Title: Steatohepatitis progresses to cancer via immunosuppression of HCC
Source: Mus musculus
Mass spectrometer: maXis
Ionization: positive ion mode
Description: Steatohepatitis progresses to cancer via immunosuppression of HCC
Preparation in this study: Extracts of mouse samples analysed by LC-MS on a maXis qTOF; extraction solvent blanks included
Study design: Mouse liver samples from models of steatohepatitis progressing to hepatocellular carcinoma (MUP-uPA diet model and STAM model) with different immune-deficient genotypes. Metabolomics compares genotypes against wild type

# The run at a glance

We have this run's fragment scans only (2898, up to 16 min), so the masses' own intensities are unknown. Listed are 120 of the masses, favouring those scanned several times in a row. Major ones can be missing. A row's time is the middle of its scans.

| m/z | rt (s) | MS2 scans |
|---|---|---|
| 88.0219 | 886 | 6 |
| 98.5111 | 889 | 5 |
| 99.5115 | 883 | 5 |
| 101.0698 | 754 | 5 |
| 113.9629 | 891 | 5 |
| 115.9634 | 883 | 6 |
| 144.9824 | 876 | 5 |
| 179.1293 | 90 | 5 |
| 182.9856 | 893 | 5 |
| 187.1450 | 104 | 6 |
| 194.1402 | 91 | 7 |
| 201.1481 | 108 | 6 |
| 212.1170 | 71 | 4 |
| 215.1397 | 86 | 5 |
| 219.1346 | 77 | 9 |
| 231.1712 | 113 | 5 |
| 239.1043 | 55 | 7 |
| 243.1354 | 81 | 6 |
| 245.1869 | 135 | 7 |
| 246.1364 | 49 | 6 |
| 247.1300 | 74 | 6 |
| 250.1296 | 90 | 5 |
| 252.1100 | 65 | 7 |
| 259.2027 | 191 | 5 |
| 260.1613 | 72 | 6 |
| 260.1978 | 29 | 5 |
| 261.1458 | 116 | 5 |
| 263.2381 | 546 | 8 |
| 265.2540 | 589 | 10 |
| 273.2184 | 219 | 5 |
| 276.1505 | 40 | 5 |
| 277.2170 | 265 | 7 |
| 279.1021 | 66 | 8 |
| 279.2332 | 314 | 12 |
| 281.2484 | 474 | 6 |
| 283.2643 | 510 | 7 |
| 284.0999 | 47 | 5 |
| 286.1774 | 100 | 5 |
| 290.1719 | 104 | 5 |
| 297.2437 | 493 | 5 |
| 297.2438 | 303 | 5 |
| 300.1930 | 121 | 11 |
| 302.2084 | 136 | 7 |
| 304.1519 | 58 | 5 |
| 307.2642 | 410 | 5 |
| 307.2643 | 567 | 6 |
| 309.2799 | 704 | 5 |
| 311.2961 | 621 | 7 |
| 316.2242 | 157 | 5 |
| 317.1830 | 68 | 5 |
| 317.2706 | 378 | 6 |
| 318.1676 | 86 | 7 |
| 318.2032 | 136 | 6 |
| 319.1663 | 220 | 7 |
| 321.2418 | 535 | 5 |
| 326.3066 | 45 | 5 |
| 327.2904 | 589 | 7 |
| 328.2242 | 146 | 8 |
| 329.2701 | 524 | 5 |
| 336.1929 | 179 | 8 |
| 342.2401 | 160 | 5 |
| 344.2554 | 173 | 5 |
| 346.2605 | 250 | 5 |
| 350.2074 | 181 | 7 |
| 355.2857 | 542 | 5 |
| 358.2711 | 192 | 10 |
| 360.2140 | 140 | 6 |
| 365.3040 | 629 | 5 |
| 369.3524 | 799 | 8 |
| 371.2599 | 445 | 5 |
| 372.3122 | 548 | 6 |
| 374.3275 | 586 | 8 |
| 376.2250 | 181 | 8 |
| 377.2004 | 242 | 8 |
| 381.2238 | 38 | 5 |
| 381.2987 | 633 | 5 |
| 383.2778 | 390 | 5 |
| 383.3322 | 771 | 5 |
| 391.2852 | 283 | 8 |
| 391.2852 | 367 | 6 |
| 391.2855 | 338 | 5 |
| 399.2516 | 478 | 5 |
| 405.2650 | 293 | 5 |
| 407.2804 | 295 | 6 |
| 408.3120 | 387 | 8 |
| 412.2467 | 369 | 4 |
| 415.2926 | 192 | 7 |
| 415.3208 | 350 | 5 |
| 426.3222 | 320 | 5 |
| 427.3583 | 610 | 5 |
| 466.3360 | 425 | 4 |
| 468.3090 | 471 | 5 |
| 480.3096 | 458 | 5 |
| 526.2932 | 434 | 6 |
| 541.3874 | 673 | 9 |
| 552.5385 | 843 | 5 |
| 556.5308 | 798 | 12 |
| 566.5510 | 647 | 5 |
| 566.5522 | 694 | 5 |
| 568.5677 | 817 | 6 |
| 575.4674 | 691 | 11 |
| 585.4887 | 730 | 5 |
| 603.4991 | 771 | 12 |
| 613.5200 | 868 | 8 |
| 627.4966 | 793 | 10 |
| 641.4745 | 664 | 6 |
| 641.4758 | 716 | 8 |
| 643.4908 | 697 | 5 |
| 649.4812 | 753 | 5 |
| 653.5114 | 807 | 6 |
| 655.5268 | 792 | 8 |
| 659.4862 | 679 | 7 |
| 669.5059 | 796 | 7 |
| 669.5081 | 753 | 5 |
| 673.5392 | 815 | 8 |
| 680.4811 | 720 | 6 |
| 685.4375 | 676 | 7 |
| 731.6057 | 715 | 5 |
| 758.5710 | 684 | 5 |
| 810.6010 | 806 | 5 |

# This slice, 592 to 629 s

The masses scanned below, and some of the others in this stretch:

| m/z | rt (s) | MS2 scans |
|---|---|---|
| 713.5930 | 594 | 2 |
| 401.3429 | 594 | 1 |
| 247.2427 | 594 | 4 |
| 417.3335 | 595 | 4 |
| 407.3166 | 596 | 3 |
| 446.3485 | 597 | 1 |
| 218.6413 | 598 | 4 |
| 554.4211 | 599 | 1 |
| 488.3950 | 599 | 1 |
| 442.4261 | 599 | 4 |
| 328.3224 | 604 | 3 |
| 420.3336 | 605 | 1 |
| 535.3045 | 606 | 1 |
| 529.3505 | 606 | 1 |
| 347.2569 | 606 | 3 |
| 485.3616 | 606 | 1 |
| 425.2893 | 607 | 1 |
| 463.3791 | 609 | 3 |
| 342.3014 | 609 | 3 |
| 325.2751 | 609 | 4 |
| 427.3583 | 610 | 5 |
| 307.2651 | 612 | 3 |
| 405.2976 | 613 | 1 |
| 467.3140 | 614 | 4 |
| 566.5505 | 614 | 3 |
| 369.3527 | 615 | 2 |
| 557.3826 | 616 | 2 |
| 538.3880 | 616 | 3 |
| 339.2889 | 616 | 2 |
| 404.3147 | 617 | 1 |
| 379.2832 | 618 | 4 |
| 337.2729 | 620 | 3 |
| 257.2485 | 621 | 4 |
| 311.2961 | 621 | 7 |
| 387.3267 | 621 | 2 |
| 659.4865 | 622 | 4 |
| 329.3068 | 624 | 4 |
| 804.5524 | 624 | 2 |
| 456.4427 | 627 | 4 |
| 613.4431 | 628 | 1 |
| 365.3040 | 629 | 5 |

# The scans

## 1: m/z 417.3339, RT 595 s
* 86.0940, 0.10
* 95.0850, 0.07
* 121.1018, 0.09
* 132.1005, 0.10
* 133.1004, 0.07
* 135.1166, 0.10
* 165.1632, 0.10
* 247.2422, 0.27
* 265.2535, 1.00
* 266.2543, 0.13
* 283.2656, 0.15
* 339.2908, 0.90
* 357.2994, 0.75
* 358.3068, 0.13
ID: Low-mass fragments fit 165.1632 C12H21+, 135.1166 C10H15+, 133.1004 C10H13+, 95.0850 C7H11+. No confident formula. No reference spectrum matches.

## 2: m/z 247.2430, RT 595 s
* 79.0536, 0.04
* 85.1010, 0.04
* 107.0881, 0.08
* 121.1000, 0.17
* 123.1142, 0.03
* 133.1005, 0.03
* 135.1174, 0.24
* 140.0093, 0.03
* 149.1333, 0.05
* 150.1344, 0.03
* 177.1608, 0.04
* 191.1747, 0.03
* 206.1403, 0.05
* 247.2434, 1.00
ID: Low-mass fragments fit 133.1005 C10H13+, 85.1010 C6H13+, 79.0536 C6H7+. No confident formula. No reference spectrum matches.

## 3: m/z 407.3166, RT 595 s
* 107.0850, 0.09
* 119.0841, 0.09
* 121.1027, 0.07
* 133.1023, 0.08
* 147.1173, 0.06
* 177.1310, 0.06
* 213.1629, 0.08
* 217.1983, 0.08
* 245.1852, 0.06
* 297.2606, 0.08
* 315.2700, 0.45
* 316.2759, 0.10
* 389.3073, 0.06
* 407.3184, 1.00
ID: Low-mass fragments fit 147.1173 C11H15+, 107.0850 C8H11+. No confident formula. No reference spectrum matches.

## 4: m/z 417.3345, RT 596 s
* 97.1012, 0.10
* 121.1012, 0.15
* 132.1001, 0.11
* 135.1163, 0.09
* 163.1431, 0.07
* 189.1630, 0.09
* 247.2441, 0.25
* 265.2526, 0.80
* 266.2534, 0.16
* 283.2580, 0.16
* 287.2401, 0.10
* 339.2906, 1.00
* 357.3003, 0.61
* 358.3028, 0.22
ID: Low-mass fragments fit 163.1431 C7H19N2O2+, 135.1163 C10H15+, 121.1012 C9H13+, 97.1012 C7H13+. No confident formula. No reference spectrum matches.

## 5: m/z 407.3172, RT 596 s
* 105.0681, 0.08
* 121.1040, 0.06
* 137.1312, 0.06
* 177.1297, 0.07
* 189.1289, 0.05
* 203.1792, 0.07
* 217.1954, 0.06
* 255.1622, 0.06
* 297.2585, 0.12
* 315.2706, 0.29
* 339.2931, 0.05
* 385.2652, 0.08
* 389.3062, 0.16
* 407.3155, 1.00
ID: Tentative composition C25H43O4+.

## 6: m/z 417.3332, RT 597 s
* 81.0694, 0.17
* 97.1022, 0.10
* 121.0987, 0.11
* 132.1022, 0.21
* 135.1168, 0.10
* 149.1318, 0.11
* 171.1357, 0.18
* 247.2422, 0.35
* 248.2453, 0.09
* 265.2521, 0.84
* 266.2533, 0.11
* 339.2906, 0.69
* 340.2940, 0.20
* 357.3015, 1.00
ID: Low-mass fragments fit 149.1318 C11H17+, 135.1168 C10H15+, 132.1022 C6H14NO2+, 81.0694 C6H9+. No confident formula. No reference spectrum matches.

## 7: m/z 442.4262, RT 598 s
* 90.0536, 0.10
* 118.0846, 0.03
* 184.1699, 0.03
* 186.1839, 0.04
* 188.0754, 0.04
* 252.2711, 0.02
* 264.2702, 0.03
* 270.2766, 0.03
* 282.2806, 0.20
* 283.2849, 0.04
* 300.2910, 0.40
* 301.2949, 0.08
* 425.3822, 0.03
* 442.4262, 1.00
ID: Tentative composition C27H56NO3+. A better scan would help confirm this.

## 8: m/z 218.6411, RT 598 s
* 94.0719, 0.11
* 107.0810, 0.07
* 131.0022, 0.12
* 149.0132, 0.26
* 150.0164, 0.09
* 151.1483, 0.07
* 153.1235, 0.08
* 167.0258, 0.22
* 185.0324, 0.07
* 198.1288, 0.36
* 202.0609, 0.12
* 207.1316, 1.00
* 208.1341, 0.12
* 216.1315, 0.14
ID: No confident formula. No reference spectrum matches.

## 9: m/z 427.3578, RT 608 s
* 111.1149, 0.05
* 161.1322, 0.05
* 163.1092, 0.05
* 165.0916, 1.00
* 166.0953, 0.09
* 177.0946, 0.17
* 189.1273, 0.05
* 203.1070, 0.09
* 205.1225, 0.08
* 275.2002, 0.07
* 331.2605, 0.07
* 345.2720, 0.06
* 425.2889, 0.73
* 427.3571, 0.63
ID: C29H47O2+; most likely C29H46O2 as [M+H]+. No structure assigned. A better scan would help confirm this. (p = 0.85).
Structure candidates for C29H46O2 [M+H]+, most likely first:
- CC(C)=CCCC(C)=CCCC(C)CCCC1(C)CCc2c(C)c(O)c(C)c(C)c2O1 0.31
- Cc1c(C)c2c(c(C)c1O)CCC(C)(CCCC(C)CC=CC(C)C=CCC(C)C)O2 0.08
- C=CC(C(C)CCC=C(C)CCCC(C)C)C1(C)CCc2c(C)c(O)c(C)c(C)c2O1 0.06
- other 0.55
Peaks:
- m/z 161.1322 C12H17+
- m/z 165.0916 C10H13O2+
- m/z 189.1273 C13H17O+
- m/z 203.1070 C13H15O2+
- m/z 205.1225 C13H17O2+
- m/z 275.2002 C18H27O2+ loss of C11H20
- m/z 427.3571 C29H47O2+ (precursor)

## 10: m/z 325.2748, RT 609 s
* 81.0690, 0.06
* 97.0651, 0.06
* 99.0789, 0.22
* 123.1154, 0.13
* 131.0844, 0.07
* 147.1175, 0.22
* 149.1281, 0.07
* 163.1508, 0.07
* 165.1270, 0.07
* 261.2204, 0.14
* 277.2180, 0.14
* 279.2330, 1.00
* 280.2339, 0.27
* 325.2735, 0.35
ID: Ion formula C20H37O3+; adduct and structure open. A better scan would help confirm this.

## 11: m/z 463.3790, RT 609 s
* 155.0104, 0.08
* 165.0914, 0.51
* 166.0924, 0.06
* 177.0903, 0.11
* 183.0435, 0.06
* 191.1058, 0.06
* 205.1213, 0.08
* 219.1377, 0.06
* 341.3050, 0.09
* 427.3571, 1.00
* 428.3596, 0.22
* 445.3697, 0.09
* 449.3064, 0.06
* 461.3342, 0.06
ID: [M+H]+ of C29H50O4; a weak lead is Cc1c(C)c2c(c(C)c1O)CCC(C)(CCCC(C)CCCC(C)(O)CCCC(C)(C)O)O2 or something close to it. (p = 0.51). Class: Prenol lipids.
Structure candidates for C29H50O4 [M+H]+, most likely first:
- Cc1c(C)c2c(c(C)c1O)CCC(C)(CCCC(C)CCCC(C)(O)CCCC(C)(C)O)O2 0.37
- CC1=C(C)C(=O)C(CCC(C)(O)CCCC(C)CCCC(C)CCCC(C)(C)O)=C(C)C1=O 0.10
- Cc1c(C)c2c(c(C)c1O)CCC(C)(CCCC(C)CC(O)CC(C)CCCC(C)(C)O)O2 0.09
- Cc1c(C)c2c(c(C)c1O)CC(O)C(C)(CCCC(C)CCCC(C)CCCC(C)CO)O2 (in silico) 0.04
- other 0.40
Peaks:
- m/z 165.0914 C10H13O2+
- m/z 177.0903 C11H13O2+
- m/z 191.1058 C12H15O2+
- m/z 205.1213 C13H17O2+
- m/z 219.1377 C14H19O2+
- m/z 341.3050 C21H41O3+ loss of C8H10O
- m/z 427.3571 C29H47O2+ loss of 2 H2O

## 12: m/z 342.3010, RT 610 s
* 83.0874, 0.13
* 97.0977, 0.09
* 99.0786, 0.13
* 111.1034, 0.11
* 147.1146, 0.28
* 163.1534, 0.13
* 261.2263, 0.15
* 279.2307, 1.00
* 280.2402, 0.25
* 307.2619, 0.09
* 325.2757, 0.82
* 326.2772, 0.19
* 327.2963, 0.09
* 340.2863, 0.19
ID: Ion formula C20H40NO3+; adduct and structure open. A better scan would help confirm this.

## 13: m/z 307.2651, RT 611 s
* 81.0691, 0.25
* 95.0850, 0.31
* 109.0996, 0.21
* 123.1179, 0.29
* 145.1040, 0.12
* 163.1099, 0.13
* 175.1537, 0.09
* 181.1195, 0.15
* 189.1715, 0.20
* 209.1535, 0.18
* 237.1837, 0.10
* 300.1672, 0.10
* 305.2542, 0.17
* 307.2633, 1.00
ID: Tentative composition C20H35O2+.

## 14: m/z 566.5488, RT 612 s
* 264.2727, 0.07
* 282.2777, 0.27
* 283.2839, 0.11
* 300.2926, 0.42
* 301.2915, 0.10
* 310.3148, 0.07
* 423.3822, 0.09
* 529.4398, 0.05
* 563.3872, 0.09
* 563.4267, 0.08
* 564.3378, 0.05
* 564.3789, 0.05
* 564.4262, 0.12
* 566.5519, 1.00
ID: Ion formula C36H72NO3+; adduct and structure open. A better scan would help confirm this.

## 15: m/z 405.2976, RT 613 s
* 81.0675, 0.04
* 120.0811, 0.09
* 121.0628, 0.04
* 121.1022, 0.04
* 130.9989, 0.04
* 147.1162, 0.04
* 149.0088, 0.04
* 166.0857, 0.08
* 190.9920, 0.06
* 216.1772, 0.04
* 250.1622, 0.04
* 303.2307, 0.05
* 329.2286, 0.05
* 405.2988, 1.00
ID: Low-mass fragments fit 147.1162 C11H15+, 120.0811 C8H10N+. Commonly read as 120.0811 (phenylalanine immonium), though other structures fit. No confident formula. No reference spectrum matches.

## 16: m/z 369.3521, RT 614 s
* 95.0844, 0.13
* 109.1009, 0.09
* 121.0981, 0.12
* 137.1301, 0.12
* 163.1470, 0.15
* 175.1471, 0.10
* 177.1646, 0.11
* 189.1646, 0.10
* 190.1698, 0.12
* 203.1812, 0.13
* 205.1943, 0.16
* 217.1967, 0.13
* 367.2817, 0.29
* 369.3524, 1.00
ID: Ion formula C27H45+; adduct and structure open. A better scan would help confirm this.

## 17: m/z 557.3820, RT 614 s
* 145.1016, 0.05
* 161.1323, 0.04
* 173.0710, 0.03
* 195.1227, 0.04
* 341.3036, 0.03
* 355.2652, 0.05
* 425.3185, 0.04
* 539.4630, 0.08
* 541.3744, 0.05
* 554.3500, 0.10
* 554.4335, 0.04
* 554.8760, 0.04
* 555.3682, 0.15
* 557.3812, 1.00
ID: Low-mass fragments fit 161.1323 C12H17+, 145.1016 C11H13+. No confident formula. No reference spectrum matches.

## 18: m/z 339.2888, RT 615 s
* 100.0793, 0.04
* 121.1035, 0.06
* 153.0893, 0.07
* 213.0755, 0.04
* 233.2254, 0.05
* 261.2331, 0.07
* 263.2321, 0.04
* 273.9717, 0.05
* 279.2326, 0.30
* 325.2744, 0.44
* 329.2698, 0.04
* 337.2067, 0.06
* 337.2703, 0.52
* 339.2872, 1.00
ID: Tentative composition C21H39O3+. A better scan would help confirm this.

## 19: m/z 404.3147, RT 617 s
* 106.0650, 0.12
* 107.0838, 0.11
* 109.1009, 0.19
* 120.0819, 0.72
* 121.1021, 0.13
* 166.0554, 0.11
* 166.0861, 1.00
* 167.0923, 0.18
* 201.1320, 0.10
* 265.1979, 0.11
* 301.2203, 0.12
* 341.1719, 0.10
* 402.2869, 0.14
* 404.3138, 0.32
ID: Tentative composition C25H42NO3+. A better scan would help confirm this.

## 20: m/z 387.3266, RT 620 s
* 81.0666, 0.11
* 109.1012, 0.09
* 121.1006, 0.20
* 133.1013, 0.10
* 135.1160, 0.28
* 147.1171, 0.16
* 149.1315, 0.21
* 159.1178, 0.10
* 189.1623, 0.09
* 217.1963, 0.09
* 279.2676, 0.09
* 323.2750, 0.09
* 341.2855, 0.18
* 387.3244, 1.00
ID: Likely the lipid FA 24:5 ethyl ester (C26H42O2, [M+H]+).

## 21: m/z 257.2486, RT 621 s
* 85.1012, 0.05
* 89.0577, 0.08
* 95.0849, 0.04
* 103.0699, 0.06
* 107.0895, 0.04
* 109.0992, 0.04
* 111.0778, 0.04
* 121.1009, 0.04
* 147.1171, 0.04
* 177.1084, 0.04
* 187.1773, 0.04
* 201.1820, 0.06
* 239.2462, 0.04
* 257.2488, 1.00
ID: Low-mass fragments fit 85.1012 C6H13+. No confident formula. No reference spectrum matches.

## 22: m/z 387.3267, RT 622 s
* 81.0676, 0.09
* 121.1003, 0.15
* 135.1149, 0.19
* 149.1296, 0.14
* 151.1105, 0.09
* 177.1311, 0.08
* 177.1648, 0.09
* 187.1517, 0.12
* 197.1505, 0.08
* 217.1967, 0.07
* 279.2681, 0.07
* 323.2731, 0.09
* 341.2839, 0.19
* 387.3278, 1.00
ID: Mass differences fit C2H6O to 341.2839. Low-mass fragments fit 121.1003 C9H13+. No confident formula. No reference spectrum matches.

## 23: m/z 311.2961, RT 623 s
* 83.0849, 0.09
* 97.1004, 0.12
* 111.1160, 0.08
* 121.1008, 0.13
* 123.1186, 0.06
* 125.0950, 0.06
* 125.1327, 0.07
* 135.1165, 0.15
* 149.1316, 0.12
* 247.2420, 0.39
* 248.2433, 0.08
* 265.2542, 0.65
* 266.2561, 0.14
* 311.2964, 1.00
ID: Mass differences fit C2H6O to 265.2542. Low-mass fragments fit 125.1327 C9H17+, 111.1160 C8H15+, 97.1004 C7H13+, 83.0849 C6H11+. No confident formula. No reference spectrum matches.

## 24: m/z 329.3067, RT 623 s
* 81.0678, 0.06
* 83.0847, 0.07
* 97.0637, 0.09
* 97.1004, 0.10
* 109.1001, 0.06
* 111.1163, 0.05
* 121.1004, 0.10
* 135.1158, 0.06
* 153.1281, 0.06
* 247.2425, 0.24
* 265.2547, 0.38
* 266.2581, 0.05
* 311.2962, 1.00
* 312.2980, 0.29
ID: Ion formula C20H41O3+; adduct and structure open. A better scan would help confirm this.

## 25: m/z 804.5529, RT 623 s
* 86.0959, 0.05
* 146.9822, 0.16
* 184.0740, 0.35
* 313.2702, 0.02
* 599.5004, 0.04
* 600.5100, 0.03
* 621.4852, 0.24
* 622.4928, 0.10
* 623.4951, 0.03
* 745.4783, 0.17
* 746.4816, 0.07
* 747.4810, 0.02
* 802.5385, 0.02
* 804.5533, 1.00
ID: Ion formula C44H80NNaO8P+; adduct and structure open. (p = 0.98). Class: Glycerophospholipids.
Peaks:
- m/z 86.0959 C5H12N+
- m/z 146.9822 C2H5NaO4P+
- m/z 745.4783 C41H71NaO8P+ loss of C3H9N
- m/z 804.5533 C44H80NNaO8P+ (precursor)

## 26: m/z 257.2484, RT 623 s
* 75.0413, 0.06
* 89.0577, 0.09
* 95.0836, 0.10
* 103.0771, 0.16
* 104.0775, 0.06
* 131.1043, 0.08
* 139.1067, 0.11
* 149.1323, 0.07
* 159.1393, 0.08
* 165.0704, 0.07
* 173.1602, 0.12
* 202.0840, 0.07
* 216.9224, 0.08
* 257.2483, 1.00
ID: Ion formula C16H33O2+; adduct and structure open. A better scan would help confirm this.

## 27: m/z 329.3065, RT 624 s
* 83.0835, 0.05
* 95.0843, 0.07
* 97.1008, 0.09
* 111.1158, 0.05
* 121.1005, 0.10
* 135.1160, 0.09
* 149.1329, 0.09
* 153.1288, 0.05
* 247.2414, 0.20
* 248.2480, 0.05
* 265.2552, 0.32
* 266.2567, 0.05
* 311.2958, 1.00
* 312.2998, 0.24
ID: Ion formula C20H41O3+; adduct and structure open. A better scan would help confirm this.

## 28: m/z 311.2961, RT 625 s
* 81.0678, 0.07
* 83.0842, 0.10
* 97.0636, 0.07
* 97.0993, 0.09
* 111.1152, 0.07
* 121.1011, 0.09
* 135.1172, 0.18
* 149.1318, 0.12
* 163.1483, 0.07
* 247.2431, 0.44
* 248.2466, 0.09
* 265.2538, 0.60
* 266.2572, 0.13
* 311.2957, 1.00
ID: Mass differences fit C2H6O to 265.2538. No confident formula. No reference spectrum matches.

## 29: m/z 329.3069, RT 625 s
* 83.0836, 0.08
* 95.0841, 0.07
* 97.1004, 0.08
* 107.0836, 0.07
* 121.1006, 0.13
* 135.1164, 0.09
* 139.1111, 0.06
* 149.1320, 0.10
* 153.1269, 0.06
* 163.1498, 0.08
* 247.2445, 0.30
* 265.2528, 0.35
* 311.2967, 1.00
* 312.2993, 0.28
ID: Ion formula C20H41O3+; adduct and structure open. A better scan would help confirm this.

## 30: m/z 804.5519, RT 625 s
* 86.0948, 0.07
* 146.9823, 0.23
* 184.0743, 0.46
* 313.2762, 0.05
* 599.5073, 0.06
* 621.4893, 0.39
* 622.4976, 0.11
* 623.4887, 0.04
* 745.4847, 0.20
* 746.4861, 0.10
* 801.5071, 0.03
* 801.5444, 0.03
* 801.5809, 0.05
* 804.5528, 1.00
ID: C46H79NO8P+; most likely C46H78NO8P as [M+H]+. No structure assigned. (p = 0.81). Class: Glycerophospholipids. A better scan would help confirm this.
Peaks:
- m/z 313.2762 C22H35N+•
- m/z 599.5073 C42H65NO+•
- m/z 746.4861 C43H71O8P+•
- m/z 804.5528 C46H79NO8P+ (precursor)

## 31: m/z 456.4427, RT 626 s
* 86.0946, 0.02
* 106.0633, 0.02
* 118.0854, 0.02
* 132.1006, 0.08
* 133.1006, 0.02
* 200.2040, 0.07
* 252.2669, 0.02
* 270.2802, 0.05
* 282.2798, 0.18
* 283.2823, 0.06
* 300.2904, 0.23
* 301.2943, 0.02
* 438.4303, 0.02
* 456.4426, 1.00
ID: A weak lead: Cer 28:0;O2, C28H57NO3, [M+H]+. (p = 0.56).
Peaks:
- m/z 118.0854 C5H12NO2+
- m/z 132.1006 C6H14NO2+
- m/z 133.1006 C10H13+
- m/z 252.2669 C17H34N+
- m/z 282.2798 C18H36NO+ loss of C10H22O2
- m/z 300.2904 C18H38NO2+ loss of C10H20O
- m/z 438.4303 C28H56NO2+ loss of H2O
- m/z 456.4426 C28H58NO3+ (precursor)

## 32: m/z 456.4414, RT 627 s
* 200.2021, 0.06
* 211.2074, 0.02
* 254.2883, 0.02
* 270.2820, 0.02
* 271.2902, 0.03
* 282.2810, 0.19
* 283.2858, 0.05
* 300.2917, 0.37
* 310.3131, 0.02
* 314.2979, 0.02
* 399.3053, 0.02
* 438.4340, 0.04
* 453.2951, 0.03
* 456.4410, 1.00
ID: Tentative composition C28H58NO3+. A better scan would help confirm this.

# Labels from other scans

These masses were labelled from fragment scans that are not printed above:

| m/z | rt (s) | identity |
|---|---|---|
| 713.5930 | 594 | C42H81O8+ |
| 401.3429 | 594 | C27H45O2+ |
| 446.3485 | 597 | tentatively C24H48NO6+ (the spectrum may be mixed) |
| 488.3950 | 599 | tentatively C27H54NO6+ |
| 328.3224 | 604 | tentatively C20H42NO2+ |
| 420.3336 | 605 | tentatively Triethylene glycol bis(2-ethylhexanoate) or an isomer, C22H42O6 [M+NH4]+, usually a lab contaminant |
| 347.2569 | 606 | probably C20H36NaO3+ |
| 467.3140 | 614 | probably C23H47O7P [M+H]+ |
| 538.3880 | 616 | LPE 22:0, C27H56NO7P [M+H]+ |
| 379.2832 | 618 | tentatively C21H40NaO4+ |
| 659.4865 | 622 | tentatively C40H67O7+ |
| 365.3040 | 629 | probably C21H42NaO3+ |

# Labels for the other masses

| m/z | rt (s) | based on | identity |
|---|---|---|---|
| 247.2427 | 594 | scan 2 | unlabelled |
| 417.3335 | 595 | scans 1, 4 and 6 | unlabelled |
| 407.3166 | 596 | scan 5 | tentatively C25H43O4+ |
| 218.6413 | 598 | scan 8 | unlabelled |
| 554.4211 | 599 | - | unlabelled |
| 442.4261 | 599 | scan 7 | tentatively C27H56NO3+ |
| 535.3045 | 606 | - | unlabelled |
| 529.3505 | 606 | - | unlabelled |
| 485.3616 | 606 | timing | probably [M+Na]+ of the molecule that gives 463.3791 (C29H50O4) |
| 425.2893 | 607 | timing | probably [M+Na]+ of the molecule that gives 420.3336 (tentatively Triethylene glycol bis(2-ethylhexanoate) or an isomer), usually a lab contaminant |
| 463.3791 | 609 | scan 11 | tentatively Cc1c(C)c2c(c(C)c1O)CCC(C)(CCCC(C)CCCC(C)(O)CCCC(C)(C)O)O2 or an isomer, C29H50O4 [M+H]+ |
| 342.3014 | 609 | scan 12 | probably C20H40NO3+ |
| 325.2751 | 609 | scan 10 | probably C20H37O3+ |
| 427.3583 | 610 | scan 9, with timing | probably [M+H-2H2O]+ of the molecule that gives 463.3791 (C29H50O4) |
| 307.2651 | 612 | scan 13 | tentatively C20H35O2+ |
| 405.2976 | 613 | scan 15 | unlabelled |
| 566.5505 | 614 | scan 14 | probably C36H72NO3+ |
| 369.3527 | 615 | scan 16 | probably C27H45+ |
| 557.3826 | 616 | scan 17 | unlabelled |
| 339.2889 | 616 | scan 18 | tentatively C21H39O3+ |
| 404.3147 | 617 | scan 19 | tentatively C25H42NO3+ |
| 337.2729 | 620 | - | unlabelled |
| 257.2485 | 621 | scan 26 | probably C16H33O2+ |
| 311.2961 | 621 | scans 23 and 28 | unlabelled |
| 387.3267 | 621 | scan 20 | likely FA 24:5 ethyl ester, C26H42O2 [M+H]+ |
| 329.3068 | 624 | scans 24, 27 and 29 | probably C20H41O3+ |
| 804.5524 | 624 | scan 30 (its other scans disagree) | probably C46H78NO8P [M+H]+ |
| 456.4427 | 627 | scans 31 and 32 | tentatively Cer 28:0;O2, C28H57NO3 [M+H]+ |
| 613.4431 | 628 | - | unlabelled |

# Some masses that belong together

- At 605 s, 2 masses probably come from one molecule, tentatively Triethylene glycol bis(2-ethylhexanoate) or an isomer (C22H42O6), usually a lab contaminant: 420.3336 [M+NH4]+ and 425.2893 [M+Na]+.
- At 609 s, 3 masses probably come from one molecule, tentatively Cc1c(C)c2c(c(C)c1O)CCC(C)(CCCC(C)CCCC(C)(O)CCCC(C)(C)O)O2 or an isomer (C29H50O4): 463.3791 [M+H]+, 485.3616 [M+Na]+ and 427.3583 [M+H-2H2O]+.